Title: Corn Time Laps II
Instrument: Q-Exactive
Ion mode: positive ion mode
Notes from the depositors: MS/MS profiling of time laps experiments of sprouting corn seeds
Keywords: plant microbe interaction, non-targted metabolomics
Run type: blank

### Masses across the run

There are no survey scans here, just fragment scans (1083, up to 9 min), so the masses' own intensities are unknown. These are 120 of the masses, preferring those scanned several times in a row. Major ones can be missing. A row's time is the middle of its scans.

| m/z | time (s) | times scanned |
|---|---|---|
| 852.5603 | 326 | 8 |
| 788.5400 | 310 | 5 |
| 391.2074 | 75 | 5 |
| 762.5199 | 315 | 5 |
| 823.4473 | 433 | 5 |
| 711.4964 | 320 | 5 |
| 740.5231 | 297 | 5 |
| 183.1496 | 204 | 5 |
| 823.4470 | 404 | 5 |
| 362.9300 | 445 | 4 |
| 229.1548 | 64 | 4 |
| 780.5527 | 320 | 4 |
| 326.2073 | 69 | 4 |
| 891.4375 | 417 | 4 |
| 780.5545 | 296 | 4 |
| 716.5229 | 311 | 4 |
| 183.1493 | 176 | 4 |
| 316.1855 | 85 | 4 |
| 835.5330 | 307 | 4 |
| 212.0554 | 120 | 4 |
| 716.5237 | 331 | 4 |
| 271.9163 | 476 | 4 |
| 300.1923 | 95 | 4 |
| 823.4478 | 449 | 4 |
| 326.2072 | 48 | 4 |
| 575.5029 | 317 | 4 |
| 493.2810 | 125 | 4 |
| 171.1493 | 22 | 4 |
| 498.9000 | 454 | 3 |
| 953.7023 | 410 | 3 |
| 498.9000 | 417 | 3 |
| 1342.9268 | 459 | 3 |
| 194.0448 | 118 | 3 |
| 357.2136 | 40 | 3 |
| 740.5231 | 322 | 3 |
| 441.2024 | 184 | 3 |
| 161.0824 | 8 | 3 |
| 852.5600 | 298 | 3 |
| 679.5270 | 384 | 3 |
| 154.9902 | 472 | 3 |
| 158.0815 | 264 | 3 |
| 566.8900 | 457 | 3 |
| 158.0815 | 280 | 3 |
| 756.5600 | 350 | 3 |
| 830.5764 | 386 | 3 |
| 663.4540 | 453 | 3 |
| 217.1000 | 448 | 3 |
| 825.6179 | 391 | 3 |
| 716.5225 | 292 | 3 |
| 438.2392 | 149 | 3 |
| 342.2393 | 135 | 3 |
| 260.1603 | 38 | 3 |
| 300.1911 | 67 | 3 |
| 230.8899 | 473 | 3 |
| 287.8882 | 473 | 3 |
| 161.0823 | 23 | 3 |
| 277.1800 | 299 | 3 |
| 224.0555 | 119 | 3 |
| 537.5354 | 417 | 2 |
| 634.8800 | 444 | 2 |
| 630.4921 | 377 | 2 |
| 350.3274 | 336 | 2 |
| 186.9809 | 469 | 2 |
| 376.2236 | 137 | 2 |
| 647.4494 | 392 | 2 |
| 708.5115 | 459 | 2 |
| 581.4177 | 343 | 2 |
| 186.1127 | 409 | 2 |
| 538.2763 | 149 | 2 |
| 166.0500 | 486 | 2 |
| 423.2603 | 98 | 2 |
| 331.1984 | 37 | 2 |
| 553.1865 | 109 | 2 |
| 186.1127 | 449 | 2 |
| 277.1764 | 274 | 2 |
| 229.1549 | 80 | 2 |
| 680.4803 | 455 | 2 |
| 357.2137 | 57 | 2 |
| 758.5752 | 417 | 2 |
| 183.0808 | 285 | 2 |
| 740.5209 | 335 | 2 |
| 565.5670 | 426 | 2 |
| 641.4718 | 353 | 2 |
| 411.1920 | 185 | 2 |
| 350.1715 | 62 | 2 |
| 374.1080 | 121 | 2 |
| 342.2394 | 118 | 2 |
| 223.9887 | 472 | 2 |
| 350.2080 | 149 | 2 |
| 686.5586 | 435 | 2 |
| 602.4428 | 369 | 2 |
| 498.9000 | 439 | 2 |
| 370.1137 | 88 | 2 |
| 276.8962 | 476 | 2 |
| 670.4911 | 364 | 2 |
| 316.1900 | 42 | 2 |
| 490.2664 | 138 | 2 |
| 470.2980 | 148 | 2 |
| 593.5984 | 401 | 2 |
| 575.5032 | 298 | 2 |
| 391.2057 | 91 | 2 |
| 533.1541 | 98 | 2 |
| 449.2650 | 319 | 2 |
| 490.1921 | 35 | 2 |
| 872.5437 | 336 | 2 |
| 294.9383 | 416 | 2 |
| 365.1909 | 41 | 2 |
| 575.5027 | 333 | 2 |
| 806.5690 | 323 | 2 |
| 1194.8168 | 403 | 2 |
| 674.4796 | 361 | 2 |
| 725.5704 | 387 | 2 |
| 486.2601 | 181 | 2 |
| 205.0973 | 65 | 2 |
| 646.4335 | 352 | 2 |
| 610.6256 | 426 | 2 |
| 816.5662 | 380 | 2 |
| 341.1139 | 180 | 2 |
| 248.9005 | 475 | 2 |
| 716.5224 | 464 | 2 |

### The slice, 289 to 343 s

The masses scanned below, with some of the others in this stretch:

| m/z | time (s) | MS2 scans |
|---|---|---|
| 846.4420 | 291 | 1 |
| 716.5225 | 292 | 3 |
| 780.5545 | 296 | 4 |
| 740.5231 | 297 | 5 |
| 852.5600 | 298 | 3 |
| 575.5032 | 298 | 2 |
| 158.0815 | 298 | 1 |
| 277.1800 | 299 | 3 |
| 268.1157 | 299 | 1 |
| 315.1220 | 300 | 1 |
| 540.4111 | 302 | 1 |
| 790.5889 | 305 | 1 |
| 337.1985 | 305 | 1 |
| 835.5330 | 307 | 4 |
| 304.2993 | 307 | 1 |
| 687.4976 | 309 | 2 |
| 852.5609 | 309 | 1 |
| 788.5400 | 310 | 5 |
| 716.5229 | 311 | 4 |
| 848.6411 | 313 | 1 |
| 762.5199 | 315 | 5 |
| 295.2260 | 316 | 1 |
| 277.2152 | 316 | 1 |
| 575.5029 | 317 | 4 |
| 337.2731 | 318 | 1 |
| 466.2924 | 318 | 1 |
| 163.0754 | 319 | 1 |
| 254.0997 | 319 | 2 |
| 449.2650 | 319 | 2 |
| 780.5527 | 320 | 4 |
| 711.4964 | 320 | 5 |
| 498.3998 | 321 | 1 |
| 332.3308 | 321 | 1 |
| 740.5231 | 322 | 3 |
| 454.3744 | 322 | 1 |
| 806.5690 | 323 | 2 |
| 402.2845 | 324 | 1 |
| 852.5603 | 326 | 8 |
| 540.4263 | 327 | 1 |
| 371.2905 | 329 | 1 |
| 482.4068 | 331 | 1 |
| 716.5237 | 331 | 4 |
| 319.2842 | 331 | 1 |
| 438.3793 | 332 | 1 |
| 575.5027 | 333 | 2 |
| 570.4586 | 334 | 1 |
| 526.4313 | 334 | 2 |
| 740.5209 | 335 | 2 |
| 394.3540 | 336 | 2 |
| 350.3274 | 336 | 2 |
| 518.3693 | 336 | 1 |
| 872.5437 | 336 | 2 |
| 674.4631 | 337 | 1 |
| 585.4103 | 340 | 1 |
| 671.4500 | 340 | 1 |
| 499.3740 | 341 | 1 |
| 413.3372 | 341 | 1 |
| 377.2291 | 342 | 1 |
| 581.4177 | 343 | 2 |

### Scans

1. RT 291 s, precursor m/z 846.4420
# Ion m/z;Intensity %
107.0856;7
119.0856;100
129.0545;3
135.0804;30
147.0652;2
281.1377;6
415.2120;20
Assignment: Low-mass fragments fit 135.0804 C9H11O+, 119.0856 C9H11+, 107.0856 C8H11+. No confident formula. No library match.

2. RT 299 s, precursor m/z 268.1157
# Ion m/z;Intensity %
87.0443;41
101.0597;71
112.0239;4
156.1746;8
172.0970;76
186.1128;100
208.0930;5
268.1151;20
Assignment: Ion formula probably C11H19NNaO5+. This ion alone may not settle the call. (p = 0.76).
Assigned peaks: 87.0443 = C4H7O2+; 101.0597 = C5H9O2+; 112.0239 = CH6NO5+; 172.0970 = C8H14NO3+ loss of C3H5NaO2; 186.1128 = C9H16NO3+ loss of C2H3NaO2; 268.1151 = C11H19NNaO5+ precursor

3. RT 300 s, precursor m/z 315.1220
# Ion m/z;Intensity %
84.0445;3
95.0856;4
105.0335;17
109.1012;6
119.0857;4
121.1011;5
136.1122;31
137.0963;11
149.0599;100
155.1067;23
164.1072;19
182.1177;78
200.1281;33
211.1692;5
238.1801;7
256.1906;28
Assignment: Likely Diethylene glycol dibenzoate, O=C(OCCOCCOC(=O)c1ccccc1)c1ccccc1 (C18H18O5, [M+H]+). Some main peaks are unassigned, so the spectrum may be mixed.

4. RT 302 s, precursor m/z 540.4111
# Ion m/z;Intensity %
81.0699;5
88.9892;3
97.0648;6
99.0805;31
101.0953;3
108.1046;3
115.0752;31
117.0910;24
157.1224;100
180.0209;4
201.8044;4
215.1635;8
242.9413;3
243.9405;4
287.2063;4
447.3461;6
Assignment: Likely formula C27H54O9 ([M+NH4]+, ion C27H58NO9+). (p = 0.96).
Ranked candidates for C27H54O9 [M+NH4]+: 0.20 C=CCOCC(C)OCC(C)OCC(C)OCC(C)OCC(C)OCC(C)OCC(C)OCC(C)O (in silico); 0.80 none of these
Assigned peaks: 81.0699 = C6H9+; 97.0648 = C6H9O+; 99.0805 = C6H11O+; 115.0752 = C6H11O2+; 117.0910 = C6H13O2+; 157.1224 = C9H17O2+; 215.1635 = C12H23O3+

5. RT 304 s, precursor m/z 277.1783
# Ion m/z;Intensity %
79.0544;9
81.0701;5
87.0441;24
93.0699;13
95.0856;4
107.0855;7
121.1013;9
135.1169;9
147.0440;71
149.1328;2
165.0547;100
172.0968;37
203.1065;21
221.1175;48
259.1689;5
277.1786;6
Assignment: Tentatively 3,5-Di-tert-butyl-4-hydroxycinnamic acid, (E)-, CC(C)(C)c1cc(C=CC(=O)O)cc(C(C)(C)C)c1O (C17H24O3, [M+H]+). (p = 0.70).
Ranked candidates for C17H24O3 [M+H]+: 0.70 3,5-Di-tert-butyl-4-hydroxycinnamic acid, (E)-, CC(C)(C)c1cc(C=CC(=O)O)cc(C(C)(C)C)c1O; 0.30 none of these
Assigned peaks: 79.0544 = C6H7+; 81.0701 = C6H9+; 87.0441 = C4H7O2+; 93.0699 = C7H9+; 95.0856 = C7H11+; 107.0855 = C8H11+; 121.1013 = C9H13+; 135.1169 = C10H15+; 147.0440 = C9H7O2+; 165.0547 = C9H9O3+; 203.1065 = C13H15O2+ loss of C4H10O; 221.1175 = C13H17O3+ loss of C4H8; 259.1689 = C17H23O2+ loss of H2O; 277.1786 = C17H25O3+ precursor

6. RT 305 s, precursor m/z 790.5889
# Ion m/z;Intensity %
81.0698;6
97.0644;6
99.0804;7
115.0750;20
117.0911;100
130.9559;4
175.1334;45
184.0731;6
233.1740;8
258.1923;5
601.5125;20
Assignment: Likely CC(O)COC(C)COC(C)COC(C)COC(C)COC(C)COC(C)COC(C)COC(C)COC(C)COC(C)COC(C)COC(C)CO (C39H80O14, [M+NH4]+). (p = 0.74).
Ranked candidates for C39H80O14 [M+NH4]+: 0.74 CC(O)COC(C)COC(C)COC(C)COC(C)COC(C)COC(C)COC(C)COC(C)COC(C)COC(C)COC(C)COC(C)CO; 0.26 none of these
Assigned peaks: 81.0698 = C6H9+; 97.0644 = C6H9O+; 99.0804 = C6H11O+; 115.0750 = C6H11O2+; 117.0911 = C6H13O2+; 175.1334 = C9H19O3+; 233.1740 = C12H25O4+

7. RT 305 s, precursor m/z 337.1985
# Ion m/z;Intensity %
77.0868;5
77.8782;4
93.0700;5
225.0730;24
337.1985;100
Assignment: Ion formula probably C17H30NaO5+. (p = 0.62).
Assigned peaks: 93.0700 = C7H9+; 225.0730 = C9H14NaO5+; 337.1985 = C17H30NaO5+ precursor

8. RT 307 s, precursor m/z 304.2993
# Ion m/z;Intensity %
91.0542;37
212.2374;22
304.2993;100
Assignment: [M]+ of C21H38N: Benzododecinium, CCCCCCCCCCCC[N+](C)(C)Cc1ccccc1, or an isomer much like it. (p = 0.97).
Assigned peaks: 91.0542 = C7H7+; 212.2374 = C14H30N+ loss of C7H8; 304.2993 = C21H38N+ precursor

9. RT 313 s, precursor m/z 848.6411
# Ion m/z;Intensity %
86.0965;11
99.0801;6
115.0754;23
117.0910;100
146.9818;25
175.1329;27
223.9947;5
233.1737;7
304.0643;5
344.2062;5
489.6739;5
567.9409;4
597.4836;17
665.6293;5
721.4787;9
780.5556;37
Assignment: Low-mass fragments fit 117.0910 C6H13O2+, 115.0754 C6H11O2+, 86.0965 C5H12N+. No confident formula. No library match.

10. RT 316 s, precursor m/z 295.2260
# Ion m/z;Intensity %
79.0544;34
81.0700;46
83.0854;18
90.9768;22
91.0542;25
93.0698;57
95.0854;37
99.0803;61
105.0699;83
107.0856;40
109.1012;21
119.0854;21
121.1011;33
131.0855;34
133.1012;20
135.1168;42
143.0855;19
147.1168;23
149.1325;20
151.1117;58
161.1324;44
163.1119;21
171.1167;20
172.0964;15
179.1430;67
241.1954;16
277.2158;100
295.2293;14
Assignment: Tentatively the lipid FA 18:3;O (C18H30O3, [M+H]+). (p = 0.67).
Assigned peaks: 79.0544 = C6H7+; 81.0700 = C6H9+; 83.0854 = C6H11+; 91.0542 = C7H7+; 93.0698 = C7H9+; 95.0854 = C7H11+; 99.0803 = C6H11O+; 105.0699 = C8H9+; 107.0856 = C8H11+; 109.1012 = C8H13+; 119.0854 = C9H11+; 121.1011 = C9H13+; 131.0855 = C10H11+; 133.1012 = C10H13+; 135.1168 = C10H15+; 143.0855 = C11H11+; 147.1168 = C11H15+; 149.1325 = C11H17+; 151.1117 = C10H15O+; 161.1324 = C12H17+; 163.1119 = C11H15O+; 179.1430 = C12H19O+; 241.1954 = C18H25+ loss of 3 H2O; 277.2158 = C18H29O2+ loss of H2O; 295.2293 = C18H31O3+ precursor

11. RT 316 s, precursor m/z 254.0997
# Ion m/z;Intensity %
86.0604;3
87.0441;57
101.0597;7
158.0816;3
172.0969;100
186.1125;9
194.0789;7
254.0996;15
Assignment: Tentatively 2-[acetyl(2-acetyloxyethyl)amino]ethyl acetate, CC(=O)OCCN(CCOC(C)=O)C(C)=O (C10H17NO5, [M+Na]+). (p = 0.65).
Ranked candidates for C10H17NO5 [M+Na]+: 0.65 2-[acetyl(2-acetyloxyethyl)amino]ethyl acetate, CC(=O)OCCN(CCOC(C)=O)C(C)=O; 0.35 none of these
Assigned peaks: 87.0441 = C4H7O2+; 101.0597 = C5H9O2+; 172.0969 = C8H14NO3+ loss of C2H3NaO2; 186.1125 = C9H16NO3+ loss of CHNaO2; 194.0789 = C8H13NNaO3+ loss of C2H4O2; 254.0996 = C10H17NNaO5+ precursor

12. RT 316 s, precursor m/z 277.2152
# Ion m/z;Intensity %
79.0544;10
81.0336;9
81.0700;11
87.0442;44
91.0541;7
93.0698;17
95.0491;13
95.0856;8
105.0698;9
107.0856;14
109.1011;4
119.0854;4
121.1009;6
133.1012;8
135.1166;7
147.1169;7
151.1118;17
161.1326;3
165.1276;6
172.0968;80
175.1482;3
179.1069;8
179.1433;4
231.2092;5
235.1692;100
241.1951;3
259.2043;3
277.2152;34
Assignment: Elutes with scan 10, and together they fit one molecule, C18H30O3, as [M+H]+ there and [M+H-H2O]+ here. So this ion is probably C18H29O2+.
Assigned peaks: 79.0544 = C6H7+; 81.0336 = C5H5O+; 81.0700 = C6H9+; 87.0442 = C4H7O2+; 91.0541 = C7H7+; 93.0698 = C7H9+; 95.0491 = C6H7O+; 95.0856 = C7H11+; 105.0698 = C8H9+; 107.0856 = C8H11+; 121.1009 = C9H13+; 133.1012 = C10H13+; 135.1166 = C10H15+; 147.1169 = C11H15+; 151.1118 = C10H15O+; 165.1276 = C11H17O+; 179.1069 = C11H15O2+ loss of C7H14; 235.1692 = C15H23O2+ loss of C3H6; 277.2152 = C18H29O2+ precursor

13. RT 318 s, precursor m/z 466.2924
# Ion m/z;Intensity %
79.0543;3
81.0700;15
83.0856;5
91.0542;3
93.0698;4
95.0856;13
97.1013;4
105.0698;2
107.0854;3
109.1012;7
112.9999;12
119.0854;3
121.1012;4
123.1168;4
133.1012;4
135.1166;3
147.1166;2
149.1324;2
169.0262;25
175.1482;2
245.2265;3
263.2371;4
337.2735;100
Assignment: [M+NH4]+ of C22H41O7P; a weak lead is CCCCCC=CCC=CCCCCCCCC(=O)OCC(O)COP(=O)(O)OC or something close to it. (p = 0.52).
Assigned peaks: 81.0700 = C6H9+; 83.0856 = C6H11+; 95.0856 = C7H11+; 97.1013 = C7H13+; 109.1012 = C8H13+; 112.9999 = CH6O4P+; 123.1168 = C9H15+; 169.0262 = C4H10O5P+; 337.2735 = C21H37O3+

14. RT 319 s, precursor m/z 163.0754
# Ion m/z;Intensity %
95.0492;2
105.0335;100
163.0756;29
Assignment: Likely formula C10H10O2 ([M+H]+, ion C10H11O2+). A better scan would help confirm this. (p = 0.80).
Assigned peaks: 105.0335 = C7H5O+ loss of C3H6O; 163.0756 = C10H11O2+ precursor

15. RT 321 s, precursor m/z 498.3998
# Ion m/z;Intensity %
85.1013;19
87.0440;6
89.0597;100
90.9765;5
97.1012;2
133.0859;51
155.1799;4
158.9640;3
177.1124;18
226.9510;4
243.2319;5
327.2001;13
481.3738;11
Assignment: [M+NH4]+ of C25H52O8; a weak lead is CCCCCCCCCCCOCCOCCOCCOCCOCCOCCOCCO or something close to it. (p = 0.55). Class: Organooxygen compounds.
Assigned peaks: 85.1013 = C6H13+; 87.0440 = C4H7O2+; 89.0597 = C4H9O2+; 133.0859 = C6H13O3+; 177.1124 = C8H17O4+; 243.2319 = C15H31O2+; 327.2001 = C14H31O8+; 481.3738 = C25H53O8+ loss of NH3

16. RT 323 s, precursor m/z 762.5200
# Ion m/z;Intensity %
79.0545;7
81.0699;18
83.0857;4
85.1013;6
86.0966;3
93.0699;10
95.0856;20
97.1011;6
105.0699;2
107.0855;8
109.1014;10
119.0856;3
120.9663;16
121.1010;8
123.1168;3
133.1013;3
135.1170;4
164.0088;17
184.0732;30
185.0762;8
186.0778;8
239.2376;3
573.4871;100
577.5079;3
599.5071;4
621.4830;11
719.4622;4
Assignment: Low-mass fragments fit 121.1010 C9H13+, 109.1014 C8H13+, 107.0855 C8H11+, 97.1011 C7H13+, 95.0856 C7H11+, 93.0699 C7H9+, 85.1013 C6H13+, 81.0699 C6H9+, 79.0545 C6H7+. No confident formula. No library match.

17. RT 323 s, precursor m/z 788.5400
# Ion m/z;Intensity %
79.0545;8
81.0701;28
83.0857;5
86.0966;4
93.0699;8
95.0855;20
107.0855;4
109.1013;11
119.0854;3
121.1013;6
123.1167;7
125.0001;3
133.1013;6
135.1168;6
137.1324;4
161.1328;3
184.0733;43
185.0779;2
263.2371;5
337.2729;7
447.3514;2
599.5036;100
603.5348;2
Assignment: Ion formula C42H79NO10P+; adduct and structure open. (p = 0.92).
Assigned peaks: 79.0545 = C6H7+; 81.0701 = C6H9+; 83.0857 = C6H11+; 93.0699 = C7H9+; 95.0855 = C7H11+; 107.0855 = C8H11+; 109.1013 = C8H13+; 121.1013 = C9H13+; 123.1167 = C9H15+; 133.1013 = C10H13+; 135.1168 = C10H15+; 137.1324 = C10H17+; 184.0733 = C5H15NO4P+; 263.2371 = C18H31O+; 337.2729 = C21H37O3+; 599.5036 = C39H67O4+

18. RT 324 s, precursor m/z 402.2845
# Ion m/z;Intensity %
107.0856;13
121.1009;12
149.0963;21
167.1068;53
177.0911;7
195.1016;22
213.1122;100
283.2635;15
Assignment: Ion formula probably C21H40NO6+. (p = 0.66).
Assigned peaks: 107.0856 = C8H11+; 121.1009 = C9H13+; 149.0963 = C10H13O+; 167.1068 = C10H15O2+; 177.0911 = C11H13O2+; 195.1016 = C11H15O3+; 213.1122 = C11H17O4+; 283.2635 = C18H35O2+

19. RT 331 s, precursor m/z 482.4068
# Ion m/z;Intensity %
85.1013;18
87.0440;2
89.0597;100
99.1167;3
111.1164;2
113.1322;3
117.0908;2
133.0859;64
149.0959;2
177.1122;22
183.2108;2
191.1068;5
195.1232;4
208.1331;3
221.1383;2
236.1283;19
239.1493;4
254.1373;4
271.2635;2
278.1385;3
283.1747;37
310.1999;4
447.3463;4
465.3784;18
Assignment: Likely formula C25H52O7 ([M+NH4]+, ion C25H56NO7+). (p = 0.98).
Assigned peaks: 85.1013 = C6H13+; 191.1068 = C12H15O2+; 195.1232 = C8H19O5+; 283.1747 = C12H27O7+; 465.3784 = C25H53O7+ loss of NH3

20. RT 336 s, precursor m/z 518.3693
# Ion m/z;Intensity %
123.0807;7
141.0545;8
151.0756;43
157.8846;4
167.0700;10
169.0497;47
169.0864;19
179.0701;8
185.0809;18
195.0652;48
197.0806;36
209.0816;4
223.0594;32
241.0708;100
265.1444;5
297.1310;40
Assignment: Likely formula C27H48O8 ([M+NH4]+, ion C27H52NO8+). (p = 0.92).
Assigned peaks: 123.0807 = C8H11O+; 141.0545 = C7H9O3+; 151.0756 = C9H11O2+; 167.0700 = C9H11O3+; 169.0497 = C8H9O4+; 169.0864 = C9H13O3+; 179.0701 = C10H11O3+; 185.0809 = C9H13O4+; 195.0652 = C10H11O4+; 197.0806 = C10H13O4+; 209.0816 = C11H13O4+; 223.0594 = C11H11O5+; 241.0708 = C11H13O6+; 265.1444 = C15H21O4+

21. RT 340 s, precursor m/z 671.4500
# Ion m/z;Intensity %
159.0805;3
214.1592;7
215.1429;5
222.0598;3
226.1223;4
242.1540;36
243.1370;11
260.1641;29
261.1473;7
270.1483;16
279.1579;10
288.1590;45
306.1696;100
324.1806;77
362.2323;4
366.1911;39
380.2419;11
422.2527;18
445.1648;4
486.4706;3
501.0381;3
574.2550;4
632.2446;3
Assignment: Candidate ion formulas, none certain: C35H63N2O10+ 0.08. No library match.

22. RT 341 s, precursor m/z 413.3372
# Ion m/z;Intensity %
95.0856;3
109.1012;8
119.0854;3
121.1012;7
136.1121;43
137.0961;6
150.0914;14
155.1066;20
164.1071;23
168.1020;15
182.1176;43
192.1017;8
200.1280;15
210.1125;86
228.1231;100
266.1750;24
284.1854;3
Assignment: Ion formula probably C23H45N2O4+. (p = 0.78).
Assigned peaks: 109.1012 = C8H13+; 121.1012 = C9H13+; 136.1121 = C9H14N+; 137.0961 = C9H13O+; 150.0914 = C9H12NO+; 155.1066 = C9H15O2+; 164.1071 = C10H14NO+; 168.1020 = C9H14NO2+; 182.1176 = C10H16NO2+; 192.1017 = C11H14NO2+; 200.1280 = C10H18NO3+; 210.1125 = C11H16NO3+; 228.1231 = C11H18NO4+

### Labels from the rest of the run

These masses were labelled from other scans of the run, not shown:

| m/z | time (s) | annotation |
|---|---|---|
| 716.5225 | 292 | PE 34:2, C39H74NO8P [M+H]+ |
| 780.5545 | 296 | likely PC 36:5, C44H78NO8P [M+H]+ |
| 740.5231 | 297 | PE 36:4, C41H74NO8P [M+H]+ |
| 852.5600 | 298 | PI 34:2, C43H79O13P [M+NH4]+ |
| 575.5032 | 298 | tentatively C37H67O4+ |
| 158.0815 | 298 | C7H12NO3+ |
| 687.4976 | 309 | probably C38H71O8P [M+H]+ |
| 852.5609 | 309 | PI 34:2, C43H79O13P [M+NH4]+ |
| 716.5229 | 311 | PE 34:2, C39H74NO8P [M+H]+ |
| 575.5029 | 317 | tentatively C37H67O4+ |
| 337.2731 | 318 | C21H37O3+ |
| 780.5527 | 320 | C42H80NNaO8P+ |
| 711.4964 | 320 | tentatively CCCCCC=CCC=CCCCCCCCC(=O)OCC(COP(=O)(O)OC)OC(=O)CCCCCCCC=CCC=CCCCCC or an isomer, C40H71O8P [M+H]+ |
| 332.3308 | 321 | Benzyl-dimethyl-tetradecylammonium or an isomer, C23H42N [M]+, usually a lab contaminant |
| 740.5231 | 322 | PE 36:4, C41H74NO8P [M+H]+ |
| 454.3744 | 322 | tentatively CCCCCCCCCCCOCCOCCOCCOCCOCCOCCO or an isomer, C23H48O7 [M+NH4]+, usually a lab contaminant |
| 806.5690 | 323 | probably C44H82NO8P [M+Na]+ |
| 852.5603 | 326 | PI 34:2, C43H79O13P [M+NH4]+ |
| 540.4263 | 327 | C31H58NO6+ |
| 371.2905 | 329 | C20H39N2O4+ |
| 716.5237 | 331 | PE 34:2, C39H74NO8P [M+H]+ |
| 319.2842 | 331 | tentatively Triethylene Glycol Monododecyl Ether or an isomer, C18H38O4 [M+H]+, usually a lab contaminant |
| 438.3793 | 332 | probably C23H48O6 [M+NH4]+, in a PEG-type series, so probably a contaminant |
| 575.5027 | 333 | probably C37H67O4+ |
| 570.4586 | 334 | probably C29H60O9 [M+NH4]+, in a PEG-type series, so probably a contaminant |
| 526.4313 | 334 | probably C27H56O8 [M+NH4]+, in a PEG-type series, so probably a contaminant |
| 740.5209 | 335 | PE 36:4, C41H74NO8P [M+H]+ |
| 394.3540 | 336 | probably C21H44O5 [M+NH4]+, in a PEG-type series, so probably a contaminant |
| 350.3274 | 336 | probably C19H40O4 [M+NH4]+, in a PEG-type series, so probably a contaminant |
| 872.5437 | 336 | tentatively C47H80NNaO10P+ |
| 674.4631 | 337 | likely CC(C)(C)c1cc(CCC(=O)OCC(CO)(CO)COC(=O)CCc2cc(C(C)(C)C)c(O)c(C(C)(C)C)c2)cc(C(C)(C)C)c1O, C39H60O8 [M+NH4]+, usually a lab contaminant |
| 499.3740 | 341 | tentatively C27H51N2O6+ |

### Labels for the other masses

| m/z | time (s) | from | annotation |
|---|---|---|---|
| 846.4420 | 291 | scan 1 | unlabelled |
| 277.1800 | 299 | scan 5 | tentatively 3,5-Di-tert-butyl-4-hydroxycinnamic acid, (E)-, C17H24O3 [M+H]+, usually a lab contaminant |
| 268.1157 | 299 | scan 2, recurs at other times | tentatively C11H19NNaO5+ (perhaps background, or a peak's tail) |
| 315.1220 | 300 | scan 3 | likely Diethylene glycol dibenzoate, C18H18O5 [M+H]+ (the spectrum may be mixed), usually a lab contaminant |
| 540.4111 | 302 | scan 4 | probably C27H54O9 [M+NH4]+ |
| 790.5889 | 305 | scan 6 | likely CC(O)COC(C)COC(C)COC(C)COC(C)COC(C)COC(C)COC(C)COC(C)COC(C)COC(C)COC(C)COC(C)CO, C39H80O14 [M+NH4]+, usually a lab contaminant |
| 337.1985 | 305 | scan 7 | tentatively C17H30NaO5+ |
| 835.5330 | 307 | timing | probably [M+H]+ of the molecule that gives 852.5609 (PI 34:2) |
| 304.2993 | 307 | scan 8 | Benzododecinium or an isomer, C21H38N [M]+, usually a lab contaminant |
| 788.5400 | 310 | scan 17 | C42H79NO10P+ |
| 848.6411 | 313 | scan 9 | unlabelled |
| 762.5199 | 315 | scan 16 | unlabelled |
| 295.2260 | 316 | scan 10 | tentatively FA 18:3;O, C18H30O3 [M+H]+ |
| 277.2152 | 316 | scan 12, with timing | probably [M+H-H2O]+ of the molecule that gives 295.2260 (tentatively FA 18:3;O) |
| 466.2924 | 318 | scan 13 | tentatively CCCCCC=CCC=CCCCCCCCC(=O)OCC(O)COP(=O)(O)OC or an isomer, C22H41O7P [M+NH4]+ |
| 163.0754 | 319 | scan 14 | probably C10H10O2 [M+H]+ |
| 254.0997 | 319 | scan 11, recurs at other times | tentatively 2-[acetyl(2-acetyloxyethyl)amino]ethyl acetate, C10H17NO5 [M+Na]+, usually a lab contaminant (perhaps background, or a peak's tail) |
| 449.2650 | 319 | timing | probably [M+H]+ of the molecule that gives 466.2924 (tentatively CCCCCC=CCC=CCCCCCCCC(=O)OCC(O)COP(=O)(O)OC or an isomer) |
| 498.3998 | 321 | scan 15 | tentatively CCCCCCCCCCCOCCOCCOCCOCCOCCOCCOCCO or an isomer, C25H52O8 [M+NH4]+, usually a lab contaminant |
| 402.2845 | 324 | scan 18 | tentatively C21H40NO6+ |
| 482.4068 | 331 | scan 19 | probably C25H52O7 [M+NH4]+, in a PEG-type series, so probably a contaminant |
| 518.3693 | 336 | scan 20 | probably C27H48O8 [M+NH4]+ |
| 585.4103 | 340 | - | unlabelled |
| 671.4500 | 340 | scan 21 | unlabelled |
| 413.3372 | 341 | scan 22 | tentatively C23H45N2O4+ |
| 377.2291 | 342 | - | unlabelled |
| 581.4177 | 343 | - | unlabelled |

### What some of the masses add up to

- At 309 s, 2 masses probably come from one molecule, PI 34:2 (C43H79O13P): 852.5609 [M+NH4]+ and 835.5330 [M+H]+.
- At 316 s, 2 masses probably come from one molecule, tentatively FA 18:3;O (C18H30O3): 295.2260 [M+H]+ and 277.2152 [M+H-H2O]+.
- At 318 s, 2 masses probably come from one molecule, tentatively CCCCCC=CCC=CCCCCCCCC(=O)OCC(O)COP(=O)(O)OC or an isomer (C22H41O7P): 466.2924 [M+NH4]+ and 449.2650 [M+H]+.